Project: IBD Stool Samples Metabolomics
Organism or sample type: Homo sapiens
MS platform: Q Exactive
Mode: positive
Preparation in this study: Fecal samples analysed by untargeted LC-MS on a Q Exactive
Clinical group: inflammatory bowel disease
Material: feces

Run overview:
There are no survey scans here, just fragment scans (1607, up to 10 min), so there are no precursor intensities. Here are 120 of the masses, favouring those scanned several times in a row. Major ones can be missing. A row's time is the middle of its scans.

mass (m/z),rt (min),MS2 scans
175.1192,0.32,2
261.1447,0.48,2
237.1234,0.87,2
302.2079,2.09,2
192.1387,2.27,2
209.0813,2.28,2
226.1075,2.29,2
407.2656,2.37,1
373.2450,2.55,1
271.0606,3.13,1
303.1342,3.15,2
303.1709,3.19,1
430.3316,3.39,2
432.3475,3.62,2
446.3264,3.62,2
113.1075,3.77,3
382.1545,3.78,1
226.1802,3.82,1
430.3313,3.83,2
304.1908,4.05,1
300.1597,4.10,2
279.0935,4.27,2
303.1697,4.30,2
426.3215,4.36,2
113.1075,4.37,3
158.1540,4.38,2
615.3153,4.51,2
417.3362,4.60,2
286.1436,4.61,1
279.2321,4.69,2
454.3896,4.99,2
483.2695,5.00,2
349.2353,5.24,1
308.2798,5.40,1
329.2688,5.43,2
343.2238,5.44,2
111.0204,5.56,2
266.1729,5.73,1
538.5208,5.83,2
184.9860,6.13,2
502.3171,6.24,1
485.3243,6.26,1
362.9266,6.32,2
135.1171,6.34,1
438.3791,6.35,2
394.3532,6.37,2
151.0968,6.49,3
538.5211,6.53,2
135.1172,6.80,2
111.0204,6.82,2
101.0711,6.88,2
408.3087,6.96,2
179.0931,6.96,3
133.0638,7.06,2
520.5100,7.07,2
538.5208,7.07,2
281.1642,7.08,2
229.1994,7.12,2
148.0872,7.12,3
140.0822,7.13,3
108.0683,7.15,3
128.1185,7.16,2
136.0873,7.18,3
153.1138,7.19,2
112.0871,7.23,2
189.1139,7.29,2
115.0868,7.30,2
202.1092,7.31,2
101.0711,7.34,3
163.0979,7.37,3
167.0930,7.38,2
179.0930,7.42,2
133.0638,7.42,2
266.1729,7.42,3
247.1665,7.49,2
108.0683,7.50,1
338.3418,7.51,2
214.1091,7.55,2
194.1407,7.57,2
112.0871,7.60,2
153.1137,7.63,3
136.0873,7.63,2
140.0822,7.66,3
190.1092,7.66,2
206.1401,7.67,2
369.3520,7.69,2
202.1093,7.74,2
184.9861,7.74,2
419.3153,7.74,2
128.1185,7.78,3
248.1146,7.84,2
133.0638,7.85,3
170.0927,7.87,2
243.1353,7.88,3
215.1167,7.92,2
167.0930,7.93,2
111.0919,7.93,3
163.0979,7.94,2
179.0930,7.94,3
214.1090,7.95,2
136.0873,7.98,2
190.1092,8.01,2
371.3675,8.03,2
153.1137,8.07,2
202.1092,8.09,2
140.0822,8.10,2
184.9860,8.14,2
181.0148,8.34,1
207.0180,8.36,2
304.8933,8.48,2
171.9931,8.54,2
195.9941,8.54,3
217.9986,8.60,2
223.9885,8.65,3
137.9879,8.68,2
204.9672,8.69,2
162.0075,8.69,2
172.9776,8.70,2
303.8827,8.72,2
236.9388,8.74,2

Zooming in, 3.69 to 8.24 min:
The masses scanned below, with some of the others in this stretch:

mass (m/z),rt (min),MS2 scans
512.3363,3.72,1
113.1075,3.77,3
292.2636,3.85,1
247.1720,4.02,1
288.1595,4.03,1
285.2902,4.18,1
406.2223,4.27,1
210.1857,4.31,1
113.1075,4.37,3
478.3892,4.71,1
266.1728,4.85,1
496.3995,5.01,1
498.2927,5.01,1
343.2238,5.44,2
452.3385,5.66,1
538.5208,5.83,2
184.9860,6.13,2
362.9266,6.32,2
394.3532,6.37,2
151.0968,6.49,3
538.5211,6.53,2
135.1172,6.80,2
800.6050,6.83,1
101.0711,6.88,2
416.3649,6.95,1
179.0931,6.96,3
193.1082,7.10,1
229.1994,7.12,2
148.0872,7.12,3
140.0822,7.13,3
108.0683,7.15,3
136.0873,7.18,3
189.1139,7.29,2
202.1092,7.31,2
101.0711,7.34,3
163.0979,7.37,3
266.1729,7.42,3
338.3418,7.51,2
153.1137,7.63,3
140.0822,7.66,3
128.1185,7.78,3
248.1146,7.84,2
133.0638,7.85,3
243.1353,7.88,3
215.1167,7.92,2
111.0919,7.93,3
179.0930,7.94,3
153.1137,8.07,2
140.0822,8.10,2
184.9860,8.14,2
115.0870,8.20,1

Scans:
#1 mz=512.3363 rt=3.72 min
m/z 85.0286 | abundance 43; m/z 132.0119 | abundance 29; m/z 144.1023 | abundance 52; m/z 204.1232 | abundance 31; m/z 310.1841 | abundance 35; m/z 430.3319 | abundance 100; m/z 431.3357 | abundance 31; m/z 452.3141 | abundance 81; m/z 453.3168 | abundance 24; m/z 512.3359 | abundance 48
Small ions: 144.1023 C7H14NO2+, 85.0286 C4H5O2+.

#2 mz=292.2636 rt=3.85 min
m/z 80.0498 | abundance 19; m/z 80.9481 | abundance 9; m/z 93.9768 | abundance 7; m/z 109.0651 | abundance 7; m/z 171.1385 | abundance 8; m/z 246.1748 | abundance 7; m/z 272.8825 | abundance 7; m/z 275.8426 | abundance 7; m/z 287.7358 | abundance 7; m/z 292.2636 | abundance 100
Tentative composition C19H34NO+. This scan alone may not settle the call.

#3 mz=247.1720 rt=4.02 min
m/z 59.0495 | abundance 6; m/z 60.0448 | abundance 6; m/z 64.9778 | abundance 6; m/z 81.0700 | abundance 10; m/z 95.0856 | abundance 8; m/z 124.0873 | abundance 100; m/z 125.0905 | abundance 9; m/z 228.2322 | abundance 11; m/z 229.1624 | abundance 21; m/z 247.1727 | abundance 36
The ion at 124.0873 would be the monomer if this is a proton-bound dimer. Precursor loses H2O to 229.1624. Small ions: 59.0495 C3H7O+.

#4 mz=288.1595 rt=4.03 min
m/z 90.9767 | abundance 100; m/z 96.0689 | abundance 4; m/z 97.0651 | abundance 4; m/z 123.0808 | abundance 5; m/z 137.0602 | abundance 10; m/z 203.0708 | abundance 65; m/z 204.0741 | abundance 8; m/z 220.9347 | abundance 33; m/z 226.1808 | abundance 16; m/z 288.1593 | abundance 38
Ion formula C17H22NO3+; adduct and structure open. Much of the strong signal is not assigned to this ion.

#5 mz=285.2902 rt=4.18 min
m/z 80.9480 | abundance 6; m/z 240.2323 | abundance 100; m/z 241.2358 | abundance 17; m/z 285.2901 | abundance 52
Likely N-[3-(Dimethylamino)propyl]dodecanamide, CCCCCCCCCCCC(=O)NCCCN(C)C or a close isomer (C17H36N2O, [M+H]+). Confidence 0.88. Likely class: Fatty Acyls.
Peaks: 240.2323: C15H30NO+ | 285.2901: C17H37N2O+ precursor

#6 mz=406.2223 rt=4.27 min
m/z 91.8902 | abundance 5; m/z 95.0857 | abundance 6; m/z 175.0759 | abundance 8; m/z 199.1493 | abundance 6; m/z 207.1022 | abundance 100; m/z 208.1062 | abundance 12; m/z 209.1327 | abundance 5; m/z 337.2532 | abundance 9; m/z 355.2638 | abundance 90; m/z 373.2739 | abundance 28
Tentative composition C22H32NO6+. This scan alone may not settle the call. Much of the strong signal is not assigned to this ion.

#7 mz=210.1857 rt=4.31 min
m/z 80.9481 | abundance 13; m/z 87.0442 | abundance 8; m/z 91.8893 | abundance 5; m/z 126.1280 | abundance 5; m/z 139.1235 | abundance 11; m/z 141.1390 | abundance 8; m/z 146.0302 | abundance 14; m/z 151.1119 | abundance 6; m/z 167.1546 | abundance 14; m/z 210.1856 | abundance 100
Tentative composition C13H24NO+. Another ion of the same compound would help confirm this.

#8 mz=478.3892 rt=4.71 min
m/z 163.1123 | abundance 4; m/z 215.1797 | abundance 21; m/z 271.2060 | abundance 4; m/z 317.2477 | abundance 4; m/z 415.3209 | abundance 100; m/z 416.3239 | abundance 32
Tentative composition C29H52NO4+. Confidence 0.80.
Peaks: 163.1123: C11H15O+ | 215.1797: C16H23+ | 317.2477: C21H33O2+ | 415.3209: C27H43O3+

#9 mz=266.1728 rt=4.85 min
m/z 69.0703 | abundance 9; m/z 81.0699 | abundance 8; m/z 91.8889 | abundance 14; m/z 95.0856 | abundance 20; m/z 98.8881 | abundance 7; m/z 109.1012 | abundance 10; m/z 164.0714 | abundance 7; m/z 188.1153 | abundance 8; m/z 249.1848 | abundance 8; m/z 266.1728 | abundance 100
Ion formula C13H25NNaO3+; adduct and structure open. Another ion of the same compound would help confirm this.

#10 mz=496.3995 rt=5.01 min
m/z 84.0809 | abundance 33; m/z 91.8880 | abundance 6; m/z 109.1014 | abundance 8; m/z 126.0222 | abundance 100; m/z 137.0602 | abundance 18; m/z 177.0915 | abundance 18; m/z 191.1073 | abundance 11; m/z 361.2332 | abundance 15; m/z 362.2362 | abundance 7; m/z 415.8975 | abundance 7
Tentative composition C29H54NO5+. Another ion of the same compound would help confirm this. Much of the strong signal is not assigned to this ion.

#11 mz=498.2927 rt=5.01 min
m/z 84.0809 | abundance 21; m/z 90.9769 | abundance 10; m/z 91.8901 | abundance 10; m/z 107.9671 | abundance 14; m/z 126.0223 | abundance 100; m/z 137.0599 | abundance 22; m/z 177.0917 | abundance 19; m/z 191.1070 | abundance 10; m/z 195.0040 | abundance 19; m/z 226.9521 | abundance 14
Small ions: 137.0599 C8H9O2+, 84.0809 C5H10N+. Possible markers: 84.0809 (lysine or pipecolate immonium).

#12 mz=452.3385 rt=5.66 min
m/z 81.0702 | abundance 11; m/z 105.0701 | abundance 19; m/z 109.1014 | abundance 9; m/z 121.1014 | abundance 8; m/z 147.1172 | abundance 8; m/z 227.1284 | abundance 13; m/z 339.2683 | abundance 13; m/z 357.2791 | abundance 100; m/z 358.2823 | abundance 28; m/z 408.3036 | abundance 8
C26H46NO5+; most likely C26H42O5 as [M+NH4]+. No structure assigned. Confidence 0.92. Likely class: Steroids and steroid derivatives.
Chance of each structure for C26H42O5 [M+NH4]+: CC(=O)OC1CCC2(C)C(CCC3C2CC(O)C2(C)C(C(C)CCC(=O)O)CCC32)C1, p=0.25 | CC(=O)OC1CCC2(C)C(C1)CC(O)C1C2CCC2(C)C(C(C)CCC(=O)O)CCC12, p=0.13 | CC(=O)OC1CC2CC(O)CCC2(C)C2CCC3(C)C(C(C)CCC(=O)O)CCC3C12, p=0.13 | CC(=O)OC1CC2C(CCC3CC(O)CCC32C)C2CCC(C(C)CCC(=O)O)C12C, p=0.07 | none of these, p=0.42
Peaks: 81.0702: C6H9+ | 105.0701: C8H9+ | 109.1014: C8H13+ | 121.1014: C9H13+ | 147.1172: C11H15+ | 227.1284: C12H19O4+ | 339.2683: C24H35O+ | 357.2791: C24H37O2+

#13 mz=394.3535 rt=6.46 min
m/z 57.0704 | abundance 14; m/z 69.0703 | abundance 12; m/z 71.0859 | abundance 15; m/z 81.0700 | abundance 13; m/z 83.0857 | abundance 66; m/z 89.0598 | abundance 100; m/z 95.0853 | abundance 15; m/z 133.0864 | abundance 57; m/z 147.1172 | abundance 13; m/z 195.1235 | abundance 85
C21H48NO5+; most likely C21H44O5 as [M+NH4]+. No structure assigned. Confidence 0.80. Likely class: Organooxygen compounds.
Chance of each structure for C21H44O5 [M+NH4]+: 2-[2-[2-(2-tridecoxyethoxy)ethoxy]ethoxy]ethanol, CCCCCCCCCCCCCOCCOCCOCCOCCO, p=0.10 | none of these, p=0.90
Peaks: 57.0704: C4H9+ | 69.0703: C5H9+ | 71.0859: C5H11+ | 81.0700: C6H9+ | 83.0857: C6H11+ | 95.0853: C7H11+ | 147.1172: C11H15+ | 195.1235: C8H19O5+

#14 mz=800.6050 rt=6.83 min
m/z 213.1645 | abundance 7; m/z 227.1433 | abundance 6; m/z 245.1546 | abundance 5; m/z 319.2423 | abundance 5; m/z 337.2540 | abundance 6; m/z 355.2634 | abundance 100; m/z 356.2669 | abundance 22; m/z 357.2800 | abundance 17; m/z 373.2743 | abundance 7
Tentative composition C48H82NO8+. Confidence 0.61.
Chance of each structure for C48H78O8 [M+NH4]+: CC(CCC(=O)O)C1CCC2C3C(O)CC4CC(OC(=O)CCC(C)C5CCC6C7C(O)CC8CC(O)CCC8(C)C7CC(O)C56C)CCC4(C)C3CCC12C, p=0.24 | CC(CCC(=O)OC1CCC2(C)C(C1)CC(O)C1C2CC(O)C2(C)C(C(C)CCC(=O)O)CCC12)C1CCC2C3CCC4CC(O)CCC4(C)C3CC(O)C12C, p=0.16 | CC(CCC(=O)OC1CCC2(C)C(C1)CC(O)C1C2CC(O)C2(C)C(C(C)CCC(=O)O)CCC12)C1CCC2C3C(O)CC4CC(O)CCC4(C)C3CCC12C, p=0.15 | none of these, p=0.45
Peaks: 213.1645: C16H21+ | 227.1433: C16H19O+ | 245.1546: C16H21O2+ | 319.2423: C24H31+ | 337.2540: C24H33O+ | 355.2634: C24H35O2+ | 357.2800: C24H37O2+ | 373.2743: C24H37O3+

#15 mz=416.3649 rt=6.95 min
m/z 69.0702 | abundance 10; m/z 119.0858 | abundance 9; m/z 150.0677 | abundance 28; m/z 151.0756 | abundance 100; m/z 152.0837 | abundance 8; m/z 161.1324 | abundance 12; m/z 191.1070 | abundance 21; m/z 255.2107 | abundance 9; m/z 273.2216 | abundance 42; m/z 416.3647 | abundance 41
Small ions: 161.1324 C12H17+, 151.0756 C9H11O2+, 119.0858 C9H11+, 69.0702 C5H9+.

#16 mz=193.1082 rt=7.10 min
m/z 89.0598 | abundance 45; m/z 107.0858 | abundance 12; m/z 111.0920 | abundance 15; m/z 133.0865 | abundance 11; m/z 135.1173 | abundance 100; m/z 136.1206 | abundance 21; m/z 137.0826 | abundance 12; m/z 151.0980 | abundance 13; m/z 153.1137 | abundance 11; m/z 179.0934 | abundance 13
Precursor loses C2H2O to 151.0980, C2H4O2 to 133.0865. Small ions: 153.1137 C7H13N4+, 151.0980 C7H11N4+, 137.0826 C6H9N4+, 135.1173 C10H15+, 133.0865 C6H13O3+, 111.0920 C6H11N2+, 89.0598 C4H9O2+. Possible markers: 89.0598 (polyethylene glycol unit).

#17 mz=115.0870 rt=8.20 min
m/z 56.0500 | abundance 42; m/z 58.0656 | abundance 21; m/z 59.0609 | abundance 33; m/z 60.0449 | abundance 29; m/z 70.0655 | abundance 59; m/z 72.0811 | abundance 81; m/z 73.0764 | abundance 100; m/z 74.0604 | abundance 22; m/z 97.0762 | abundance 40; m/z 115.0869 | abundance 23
C5H11N2O+; most likely C5H10N2O as [M+H]+. No structure assigned. Confidence 0.90.
Peaks: 56.0500: C3H6N+ | 58.0656: C3H8N+ | 59.0609: C2H7N2+ | 60.0449: C2H6NO+ | 70.0655: C4H8N+ | 72.0811: C4H10N+ | 73.0764: C3H9N2+ | 74.0604: C3H8NO+ | 97.0762: C5H9N2+ | 115.0869: C5H11N2O+ precursor

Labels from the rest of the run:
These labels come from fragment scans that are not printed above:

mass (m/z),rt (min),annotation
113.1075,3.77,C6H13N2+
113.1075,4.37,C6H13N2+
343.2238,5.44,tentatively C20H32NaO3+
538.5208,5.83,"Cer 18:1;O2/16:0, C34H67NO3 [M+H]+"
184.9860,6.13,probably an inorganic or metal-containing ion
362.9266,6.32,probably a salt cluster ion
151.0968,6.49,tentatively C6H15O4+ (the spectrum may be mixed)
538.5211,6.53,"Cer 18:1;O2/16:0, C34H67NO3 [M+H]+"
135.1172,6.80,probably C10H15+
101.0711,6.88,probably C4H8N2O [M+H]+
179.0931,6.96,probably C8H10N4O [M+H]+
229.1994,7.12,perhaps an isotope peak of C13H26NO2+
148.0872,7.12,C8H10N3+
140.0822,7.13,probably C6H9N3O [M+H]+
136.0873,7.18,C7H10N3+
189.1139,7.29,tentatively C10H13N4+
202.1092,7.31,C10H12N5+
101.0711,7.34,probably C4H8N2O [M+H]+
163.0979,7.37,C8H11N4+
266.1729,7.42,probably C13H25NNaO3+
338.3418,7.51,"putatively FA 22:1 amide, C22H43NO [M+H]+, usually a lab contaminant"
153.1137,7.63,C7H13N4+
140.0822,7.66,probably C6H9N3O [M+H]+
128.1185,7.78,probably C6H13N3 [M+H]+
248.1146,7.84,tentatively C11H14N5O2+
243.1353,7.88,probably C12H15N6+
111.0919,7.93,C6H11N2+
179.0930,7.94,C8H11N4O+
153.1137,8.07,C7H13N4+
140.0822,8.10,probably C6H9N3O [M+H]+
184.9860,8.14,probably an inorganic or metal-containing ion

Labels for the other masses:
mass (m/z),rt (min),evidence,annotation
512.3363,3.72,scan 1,unknown
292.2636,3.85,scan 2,tentatively C19H34NO+
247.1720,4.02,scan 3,unknown
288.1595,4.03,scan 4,probably C17H22NO3+ (the spectrum may be mixed)
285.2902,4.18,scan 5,"likely N-[3-(Dimethylamino)propyl]dodecanamide or an isomer, C17H36N2O [M+H]+, usually a lab contaminant"
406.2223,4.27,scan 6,tentatively C22H32NO6+ (the spectrum may be mixed)
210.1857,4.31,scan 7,tentatively C13H24NO+
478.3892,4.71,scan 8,tentatively C29H52NO4+
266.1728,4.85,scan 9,probably C13H25NNaO3+
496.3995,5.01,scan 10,tentatively C29H54NO5+ (the spectrum may be mixed)
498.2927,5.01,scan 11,unknown
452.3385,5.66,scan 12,probably C26H42O5 [M+NH4]+
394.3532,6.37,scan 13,"probably C21H44O5 [M+NH4]+, in a PEG-type series, so probably a contaminant"
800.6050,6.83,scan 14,tentatively C48H82NO8+
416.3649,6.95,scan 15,unknown
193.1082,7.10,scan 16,unknown
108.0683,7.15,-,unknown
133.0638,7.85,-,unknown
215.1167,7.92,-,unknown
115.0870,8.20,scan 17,probably C5H10N2O [M+H]+